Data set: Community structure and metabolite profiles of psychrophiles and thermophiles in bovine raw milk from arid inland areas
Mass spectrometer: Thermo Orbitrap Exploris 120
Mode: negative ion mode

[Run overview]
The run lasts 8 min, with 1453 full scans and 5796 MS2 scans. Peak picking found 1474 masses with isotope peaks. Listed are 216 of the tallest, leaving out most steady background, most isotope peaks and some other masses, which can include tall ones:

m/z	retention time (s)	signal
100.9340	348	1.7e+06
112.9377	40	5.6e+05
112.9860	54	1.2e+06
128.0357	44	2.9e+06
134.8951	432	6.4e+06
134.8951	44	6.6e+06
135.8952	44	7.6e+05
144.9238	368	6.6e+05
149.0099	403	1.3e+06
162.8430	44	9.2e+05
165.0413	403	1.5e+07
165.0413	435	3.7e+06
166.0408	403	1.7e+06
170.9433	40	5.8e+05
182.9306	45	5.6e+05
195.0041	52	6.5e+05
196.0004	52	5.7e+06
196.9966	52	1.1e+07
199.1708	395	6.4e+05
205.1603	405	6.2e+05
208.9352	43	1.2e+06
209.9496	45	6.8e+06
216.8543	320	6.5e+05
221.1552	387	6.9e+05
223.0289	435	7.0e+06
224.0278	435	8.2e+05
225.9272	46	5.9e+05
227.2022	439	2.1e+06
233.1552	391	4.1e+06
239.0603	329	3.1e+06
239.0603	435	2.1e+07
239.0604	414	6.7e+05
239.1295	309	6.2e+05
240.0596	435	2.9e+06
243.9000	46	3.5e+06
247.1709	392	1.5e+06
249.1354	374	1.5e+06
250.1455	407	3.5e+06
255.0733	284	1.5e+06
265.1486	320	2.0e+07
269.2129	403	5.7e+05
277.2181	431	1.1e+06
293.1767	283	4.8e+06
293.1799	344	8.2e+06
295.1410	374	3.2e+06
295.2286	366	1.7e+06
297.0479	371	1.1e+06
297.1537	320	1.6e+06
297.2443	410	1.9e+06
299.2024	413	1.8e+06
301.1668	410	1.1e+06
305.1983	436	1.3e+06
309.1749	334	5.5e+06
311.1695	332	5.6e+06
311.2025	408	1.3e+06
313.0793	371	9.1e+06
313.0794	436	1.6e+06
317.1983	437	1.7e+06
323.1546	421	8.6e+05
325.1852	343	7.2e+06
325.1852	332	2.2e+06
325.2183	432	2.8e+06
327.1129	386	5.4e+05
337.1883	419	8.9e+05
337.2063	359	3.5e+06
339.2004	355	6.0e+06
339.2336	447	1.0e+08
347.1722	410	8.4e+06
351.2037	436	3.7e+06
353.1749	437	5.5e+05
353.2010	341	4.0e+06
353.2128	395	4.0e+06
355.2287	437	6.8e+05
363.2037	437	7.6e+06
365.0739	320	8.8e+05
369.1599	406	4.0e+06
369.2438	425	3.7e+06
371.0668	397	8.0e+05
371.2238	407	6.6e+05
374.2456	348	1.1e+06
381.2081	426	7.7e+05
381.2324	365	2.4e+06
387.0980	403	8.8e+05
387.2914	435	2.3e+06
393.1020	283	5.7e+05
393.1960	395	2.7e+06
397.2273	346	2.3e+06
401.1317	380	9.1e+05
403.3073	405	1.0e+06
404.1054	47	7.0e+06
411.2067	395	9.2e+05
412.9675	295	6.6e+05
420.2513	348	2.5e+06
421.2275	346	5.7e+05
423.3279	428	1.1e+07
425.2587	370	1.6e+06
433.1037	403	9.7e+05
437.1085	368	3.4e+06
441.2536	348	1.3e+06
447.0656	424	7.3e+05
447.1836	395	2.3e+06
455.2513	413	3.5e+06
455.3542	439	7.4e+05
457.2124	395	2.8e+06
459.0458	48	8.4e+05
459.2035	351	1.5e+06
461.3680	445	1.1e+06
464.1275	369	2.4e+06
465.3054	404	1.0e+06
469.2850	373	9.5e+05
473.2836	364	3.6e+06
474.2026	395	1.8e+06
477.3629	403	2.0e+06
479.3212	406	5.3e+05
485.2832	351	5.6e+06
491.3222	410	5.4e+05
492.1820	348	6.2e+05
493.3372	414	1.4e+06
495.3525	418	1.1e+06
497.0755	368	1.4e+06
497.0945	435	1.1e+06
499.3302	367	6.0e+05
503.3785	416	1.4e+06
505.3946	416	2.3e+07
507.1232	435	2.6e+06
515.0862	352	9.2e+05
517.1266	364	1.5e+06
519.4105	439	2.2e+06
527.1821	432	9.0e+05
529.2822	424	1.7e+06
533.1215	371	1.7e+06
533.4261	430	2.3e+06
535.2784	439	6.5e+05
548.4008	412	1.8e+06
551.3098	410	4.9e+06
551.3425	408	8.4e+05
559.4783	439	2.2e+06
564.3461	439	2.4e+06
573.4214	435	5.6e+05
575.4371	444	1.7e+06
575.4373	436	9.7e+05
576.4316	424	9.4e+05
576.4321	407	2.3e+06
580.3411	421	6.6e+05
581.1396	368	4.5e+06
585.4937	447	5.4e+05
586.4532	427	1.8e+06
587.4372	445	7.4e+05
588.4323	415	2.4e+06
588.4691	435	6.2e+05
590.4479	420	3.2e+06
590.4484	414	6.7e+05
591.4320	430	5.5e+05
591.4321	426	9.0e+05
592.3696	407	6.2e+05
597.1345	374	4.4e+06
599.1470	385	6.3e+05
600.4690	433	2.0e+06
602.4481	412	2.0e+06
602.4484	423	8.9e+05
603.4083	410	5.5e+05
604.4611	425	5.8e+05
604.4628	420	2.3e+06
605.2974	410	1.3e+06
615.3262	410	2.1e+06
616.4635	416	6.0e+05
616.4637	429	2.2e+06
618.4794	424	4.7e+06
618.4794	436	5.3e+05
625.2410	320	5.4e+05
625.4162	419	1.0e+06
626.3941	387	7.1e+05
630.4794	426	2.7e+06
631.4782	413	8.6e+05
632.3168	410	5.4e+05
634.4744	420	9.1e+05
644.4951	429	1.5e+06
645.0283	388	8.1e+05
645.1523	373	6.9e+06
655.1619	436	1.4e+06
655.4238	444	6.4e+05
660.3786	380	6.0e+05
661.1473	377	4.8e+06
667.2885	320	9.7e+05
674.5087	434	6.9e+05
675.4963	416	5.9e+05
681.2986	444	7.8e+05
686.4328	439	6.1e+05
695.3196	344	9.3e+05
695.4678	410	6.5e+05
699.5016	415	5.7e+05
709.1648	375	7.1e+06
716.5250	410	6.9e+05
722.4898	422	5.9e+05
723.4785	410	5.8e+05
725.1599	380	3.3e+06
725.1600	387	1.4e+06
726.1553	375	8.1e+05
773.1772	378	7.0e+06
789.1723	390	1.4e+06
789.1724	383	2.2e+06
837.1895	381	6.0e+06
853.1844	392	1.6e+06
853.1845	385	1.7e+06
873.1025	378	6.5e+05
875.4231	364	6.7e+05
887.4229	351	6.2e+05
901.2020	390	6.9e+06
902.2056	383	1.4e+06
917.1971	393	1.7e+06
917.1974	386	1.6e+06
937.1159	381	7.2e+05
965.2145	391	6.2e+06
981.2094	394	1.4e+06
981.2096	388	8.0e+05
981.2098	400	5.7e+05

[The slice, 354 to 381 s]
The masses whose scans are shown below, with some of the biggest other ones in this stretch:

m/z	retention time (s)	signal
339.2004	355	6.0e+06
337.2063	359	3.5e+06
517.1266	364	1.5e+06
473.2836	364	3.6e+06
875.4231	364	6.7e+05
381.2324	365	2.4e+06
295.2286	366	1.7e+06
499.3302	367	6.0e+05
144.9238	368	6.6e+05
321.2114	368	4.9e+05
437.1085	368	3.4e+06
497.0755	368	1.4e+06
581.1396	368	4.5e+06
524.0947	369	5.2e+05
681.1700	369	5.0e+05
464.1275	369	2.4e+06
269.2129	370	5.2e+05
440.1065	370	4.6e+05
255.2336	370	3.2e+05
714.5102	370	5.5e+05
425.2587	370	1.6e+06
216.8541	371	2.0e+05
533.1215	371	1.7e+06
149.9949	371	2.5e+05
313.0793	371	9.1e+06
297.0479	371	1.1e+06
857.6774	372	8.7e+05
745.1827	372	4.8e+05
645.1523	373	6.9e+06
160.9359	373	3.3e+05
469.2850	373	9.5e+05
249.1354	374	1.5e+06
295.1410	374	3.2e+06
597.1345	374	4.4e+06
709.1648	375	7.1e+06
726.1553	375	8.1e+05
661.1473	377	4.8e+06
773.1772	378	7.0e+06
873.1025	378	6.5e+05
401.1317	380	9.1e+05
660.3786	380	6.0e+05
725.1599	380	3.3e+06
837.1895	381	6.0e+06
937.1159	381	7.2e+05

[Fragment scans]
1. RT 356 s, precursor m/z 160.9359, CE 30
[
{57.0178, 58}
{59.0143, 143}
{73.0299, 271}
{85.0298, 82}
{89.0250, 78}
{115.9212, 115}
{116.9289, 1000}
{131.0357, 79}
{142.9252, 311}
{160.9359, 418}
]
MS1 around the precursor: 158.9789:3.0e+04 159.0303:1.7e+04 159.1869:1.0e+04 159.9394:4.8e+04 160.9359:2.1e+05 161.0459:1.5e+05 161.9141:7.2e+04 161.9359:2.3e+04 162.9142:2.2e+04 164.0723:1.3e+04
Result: Reads as inorganic or metal-containing ion. Estimated probability 0.80.

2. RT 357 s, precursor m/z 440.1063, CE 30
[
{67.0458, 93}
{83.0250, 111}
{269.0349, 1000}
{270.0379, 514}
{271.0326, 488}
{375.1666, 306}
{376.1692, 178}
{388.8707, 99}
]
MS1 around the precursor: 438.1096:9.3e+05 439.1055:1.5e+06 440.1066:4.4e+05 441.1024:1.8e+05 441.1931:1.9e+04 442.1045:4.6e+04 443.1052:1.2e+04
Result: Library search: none. Candidate ion formulas, none certain: C19H23ClN3O5S-, score 0.45.

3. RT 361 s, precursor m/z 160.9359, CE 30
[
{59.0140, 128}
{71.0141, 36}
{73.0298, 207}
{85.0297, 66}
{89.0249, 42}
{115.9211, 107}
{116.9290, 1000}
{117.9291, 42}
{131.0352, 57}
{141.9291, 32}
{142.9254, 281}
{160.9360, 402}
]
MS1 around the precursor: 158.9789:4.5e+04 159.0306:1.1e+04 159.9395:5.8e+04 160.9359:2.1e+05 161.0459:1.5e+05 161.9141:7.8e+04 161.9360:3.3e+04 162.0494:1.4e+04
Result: Reads as inorganic or metal-containing ion. Estimated probability 0.80.

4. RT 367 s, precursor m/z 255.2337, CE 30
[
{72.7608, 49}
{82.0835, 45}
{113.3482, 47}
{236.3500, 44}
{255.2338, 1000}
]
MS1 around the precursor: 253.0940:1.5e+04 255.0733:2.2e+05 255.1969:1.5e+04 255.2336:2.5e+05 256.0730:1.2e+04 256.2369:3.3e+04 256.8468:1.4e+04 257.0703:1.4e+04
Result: Best ion formula, uncertain: C16H31O2-. A better scan would help confirm this.

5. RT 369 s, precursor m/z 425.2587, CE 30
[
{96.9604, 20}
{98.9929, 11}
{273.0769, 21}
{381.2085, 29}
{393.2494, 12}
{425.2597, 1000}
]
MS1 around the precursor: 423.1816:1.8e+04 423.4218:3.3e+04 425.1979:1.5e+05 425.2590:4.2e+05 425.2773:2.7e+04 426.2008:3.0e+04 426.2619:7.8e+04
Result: Best ion formula, uncertain: C20H41O7S-. A better scan would help confirm this.

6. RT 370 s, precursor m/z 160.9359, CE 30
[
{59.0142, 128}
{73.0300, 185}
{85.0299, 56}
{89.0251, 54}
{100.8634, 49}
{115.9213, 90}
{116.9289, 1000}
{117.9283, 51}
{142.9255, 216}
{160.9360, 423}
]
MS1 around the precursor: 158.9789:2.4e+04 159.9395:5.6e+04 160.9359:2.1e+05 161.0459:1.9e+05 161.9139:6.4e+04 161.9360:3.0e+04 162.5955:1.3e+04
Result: Reads as inorganic or metal-containing ion. Estimated probability 0.80.

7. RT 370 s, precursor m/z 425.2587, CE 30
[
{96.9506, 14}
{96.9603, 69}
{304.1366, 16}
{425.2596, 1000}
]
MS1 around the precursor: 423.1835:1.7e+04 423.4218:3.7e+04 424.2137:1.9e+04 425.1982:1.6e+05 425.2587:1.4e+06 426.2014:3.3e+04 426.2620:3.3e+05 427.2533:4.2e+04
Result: Best ion formula, uncertain: C20H41O7S-. Estimated probability 0.61.
Candidates for C20H42O7S [M-H]-, with the chance of each: 2-[2-(2-tetradecoxyethoxy)ethoxy]ethyl hydrogen sulfate, CCCCCCCCCCCCCCOCCOCCOCCOS(=O)(=O)O, p=43%; not listed, p=57%
Assigned peaks: 425.2596 C20H41O7S- precursor; 96.9603 HO4S-

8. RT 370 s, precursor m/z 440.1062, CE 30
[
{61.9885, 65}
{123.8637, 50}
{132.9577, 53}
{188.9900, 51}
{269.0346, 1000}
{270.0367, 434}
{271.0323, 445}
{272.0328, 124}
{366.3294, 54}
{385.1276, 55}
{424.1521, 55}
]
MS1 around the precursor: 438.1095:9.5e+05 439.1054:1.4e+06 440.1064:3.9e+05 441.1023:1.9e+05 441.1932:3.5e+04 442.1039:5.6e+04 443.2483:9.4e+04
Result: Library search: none. Candidate ion formulas, none certain: C19H23ClN3O5S-, score 0.10.

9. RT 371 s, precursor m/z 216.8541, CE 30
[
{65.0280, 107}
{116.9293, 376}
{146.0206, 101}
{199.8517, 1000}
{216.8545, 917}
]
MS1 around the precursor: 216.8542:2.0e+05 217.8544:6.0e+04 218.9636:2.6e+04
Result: Reads as inorganic or metal-containing ion. Estimated probability 0.65.

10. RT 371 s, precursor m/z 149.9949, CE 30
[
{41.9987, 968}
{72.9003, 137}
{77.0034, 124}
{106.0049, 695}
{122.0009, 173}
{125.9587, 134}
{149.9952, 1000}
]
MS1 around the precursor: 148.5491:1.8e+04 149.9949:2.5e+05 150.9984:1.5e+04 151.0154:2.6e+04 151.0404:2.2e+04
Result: Ion C5N3O3-, likely [M-H]- of C5HN3O3; structure open.

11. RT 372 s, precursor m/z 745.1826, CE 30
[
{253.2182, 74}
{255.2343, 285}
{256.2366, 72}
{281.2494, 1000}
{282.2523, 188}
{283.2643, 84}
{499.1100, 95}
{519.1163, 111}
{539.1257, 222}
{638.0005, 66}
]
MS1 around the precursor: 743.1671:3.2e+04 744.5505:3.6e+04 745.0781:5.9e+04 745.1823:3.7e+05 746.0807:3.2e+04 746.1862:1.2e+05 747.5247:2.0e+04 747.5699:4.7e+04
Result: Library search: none. Candidate ion formulas, none certain: C31H37O21-, score 0.54. Top candidate: [M-H]- of C31H38O21. Under C31H37O21-: assigned ions: 539.1257 C20H27O17-, 519.1163 C24H23O13-, 499.1100 C21H23O14-, 253.2182 C16H29O2-.

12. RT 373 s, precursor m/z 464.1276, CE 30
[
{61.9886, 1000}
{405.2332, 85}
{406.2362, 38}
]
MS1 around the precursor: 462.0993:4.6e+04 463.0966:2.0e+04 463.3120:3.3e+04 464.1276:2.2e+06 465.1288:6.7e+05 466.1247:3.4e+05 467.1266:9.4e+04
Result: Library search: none. Candidate ion formulas, none certain: C25H23NO6P-, score 0.23; C14H26NO16-, score 0.18.

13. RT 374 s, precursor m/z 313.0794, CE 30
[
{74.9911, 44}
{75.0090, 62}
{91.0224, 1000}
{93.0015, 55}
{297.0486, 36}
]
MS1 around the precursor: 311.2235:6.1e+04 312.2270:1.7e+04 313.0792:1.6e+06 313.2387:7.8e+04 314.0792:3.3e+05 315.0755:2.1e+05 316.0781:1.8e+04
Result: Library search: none. Candidate ion formulas, none certain: C11H21O6S2-, score 0.85. Top candidate: [M-H]- of C11H22O6S2. Under C11H21O6S2-: assigned ions: 93.0015 C2H5O2S-, 91.0224 C3H7OS-, 75.0090 C2H3O3-, 74.9911 C2H3OS-.

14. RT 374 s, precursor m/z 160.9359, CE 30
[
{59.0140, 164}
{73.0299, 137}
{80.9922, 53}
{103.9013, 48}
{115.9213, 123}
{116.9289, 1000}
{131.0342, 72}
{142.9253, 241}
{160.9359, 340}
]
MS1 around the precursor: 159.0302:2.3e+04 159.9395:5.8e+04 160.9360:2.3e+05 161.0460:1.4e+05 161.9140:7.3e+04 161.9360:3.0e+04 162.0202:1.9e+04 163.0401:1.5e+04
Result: Reads as inorganic or metal-containing ion. Estimated probability 0.80.

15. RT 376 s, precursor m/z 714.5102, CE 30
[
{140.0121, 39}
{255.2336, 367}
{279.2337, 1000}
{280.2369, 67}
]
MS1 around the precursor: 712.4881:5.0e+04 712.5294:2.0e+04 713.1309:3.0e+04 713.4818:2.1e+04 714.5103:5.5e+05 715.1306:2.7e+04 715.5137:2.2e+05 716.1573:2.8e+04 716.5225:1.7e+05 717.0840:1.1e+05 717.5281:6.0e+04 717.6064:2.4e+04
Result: Fragments are those of a phosphatidylethanolamine. Mass fits PE 16:0_18:2, C39H74NO8P, as [M-H]-.
Assigned peaks: 279.2337 C18H31O2-; 255.2336 C16H31O2-

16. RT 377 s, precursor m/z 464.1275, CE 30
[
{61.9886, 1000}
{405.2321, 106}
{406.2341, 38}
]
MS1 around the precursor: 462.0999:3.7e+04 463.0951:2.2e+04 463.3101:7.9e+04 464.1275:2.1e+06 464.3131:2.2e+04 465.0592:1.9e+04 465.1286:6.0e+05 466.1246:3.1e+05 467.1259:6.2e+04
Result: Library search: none. Candidate ion formulas, none certain: C14H26NO16-, score 0.18.

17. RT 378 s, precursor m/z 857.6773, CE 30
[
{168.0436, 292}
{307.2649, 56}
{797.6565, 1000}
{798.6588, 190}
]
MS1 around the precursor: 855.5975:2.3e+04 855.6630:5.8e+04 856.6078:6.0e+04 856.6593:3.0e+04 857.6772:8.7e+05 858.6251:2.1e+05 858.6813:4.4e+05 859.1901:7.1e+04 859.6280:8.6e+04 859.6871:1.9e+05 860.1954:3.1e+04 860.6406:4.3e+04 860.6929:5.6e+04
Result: Level 3: SM 42:2;O2 | C47H93N2O6P | [M+HCOO]-.
Assigned peaks: 797.6565 C46H90N2O6P-; 307.2649 C20H35O2-; 168.0436 C4H11NO4P-

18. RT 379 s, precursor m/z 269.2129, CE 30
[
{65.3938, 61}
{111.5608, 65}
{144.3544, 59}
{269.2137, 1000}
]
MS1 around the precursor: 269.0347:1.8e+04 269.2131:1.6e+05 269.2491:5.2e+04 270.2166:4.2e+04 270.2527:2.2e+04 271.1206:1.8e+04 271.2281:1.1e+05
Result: Composition C16H29O3-; not identified further. A better scan would help confirm this.

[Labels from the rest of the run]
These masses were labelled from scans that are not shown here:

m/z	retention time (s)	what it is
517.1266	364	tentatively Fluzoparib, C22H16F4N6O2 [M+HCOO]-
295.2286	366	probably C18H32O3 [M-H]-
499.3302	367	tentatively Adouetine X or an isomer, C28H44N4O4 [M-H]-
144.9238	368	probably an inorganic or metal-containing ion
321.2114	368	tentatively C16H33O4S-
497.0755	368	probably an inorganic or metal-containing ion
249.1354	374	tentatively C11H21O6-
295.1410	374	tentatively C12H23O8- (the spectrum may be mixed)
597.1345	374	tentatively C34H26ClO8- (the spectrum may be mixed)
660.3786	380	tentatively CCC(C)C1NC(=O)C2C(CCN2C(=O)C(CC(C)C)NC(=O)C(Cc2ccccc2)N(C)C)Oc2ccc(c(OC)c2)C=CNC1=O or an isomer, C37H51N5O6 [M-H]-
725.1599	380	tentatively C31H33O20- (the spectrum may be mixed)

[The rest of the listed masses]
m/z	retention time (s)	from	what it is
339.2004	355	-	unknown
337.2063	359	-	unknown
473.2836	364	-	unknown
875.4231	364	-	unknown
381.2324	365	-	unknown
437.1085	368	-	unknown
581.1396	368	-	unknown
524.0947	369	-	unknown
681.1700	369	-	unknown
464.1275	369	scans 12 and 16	unknown
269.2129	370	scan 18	probably C16H29O3-
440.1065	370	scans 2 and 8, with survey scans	probably an isotope peak of 437.1085
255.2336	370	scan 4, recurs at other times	tentatively C16H31O2- (perhaps background, or a peak's tail)
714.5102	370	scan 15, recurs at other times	PE 16:0_18:2, C39H74NO8P [M-H]- (perhaps background, or a peak's tail)
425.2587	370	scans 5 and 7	tentatively C20H41O7S-
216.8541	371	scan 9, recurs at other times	probably an inorganic or metal-containing ion (perhaps background, or a peak's tail)
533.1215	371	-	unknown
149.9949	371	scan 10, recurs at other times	probably C5HN3O3 [M-H]- (perhaps background, or a peak's tail)
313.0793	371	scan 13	unknown
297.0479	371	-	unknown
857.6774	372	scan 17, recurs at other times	SM 42:2;O2, C47H93N2O6P [M+HCOO]- (perhaps background, or a peak's tail)
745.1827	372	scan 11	unknown
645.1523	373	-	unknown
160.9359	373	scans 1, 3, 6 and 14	probably an inorganic or metal-containing ion
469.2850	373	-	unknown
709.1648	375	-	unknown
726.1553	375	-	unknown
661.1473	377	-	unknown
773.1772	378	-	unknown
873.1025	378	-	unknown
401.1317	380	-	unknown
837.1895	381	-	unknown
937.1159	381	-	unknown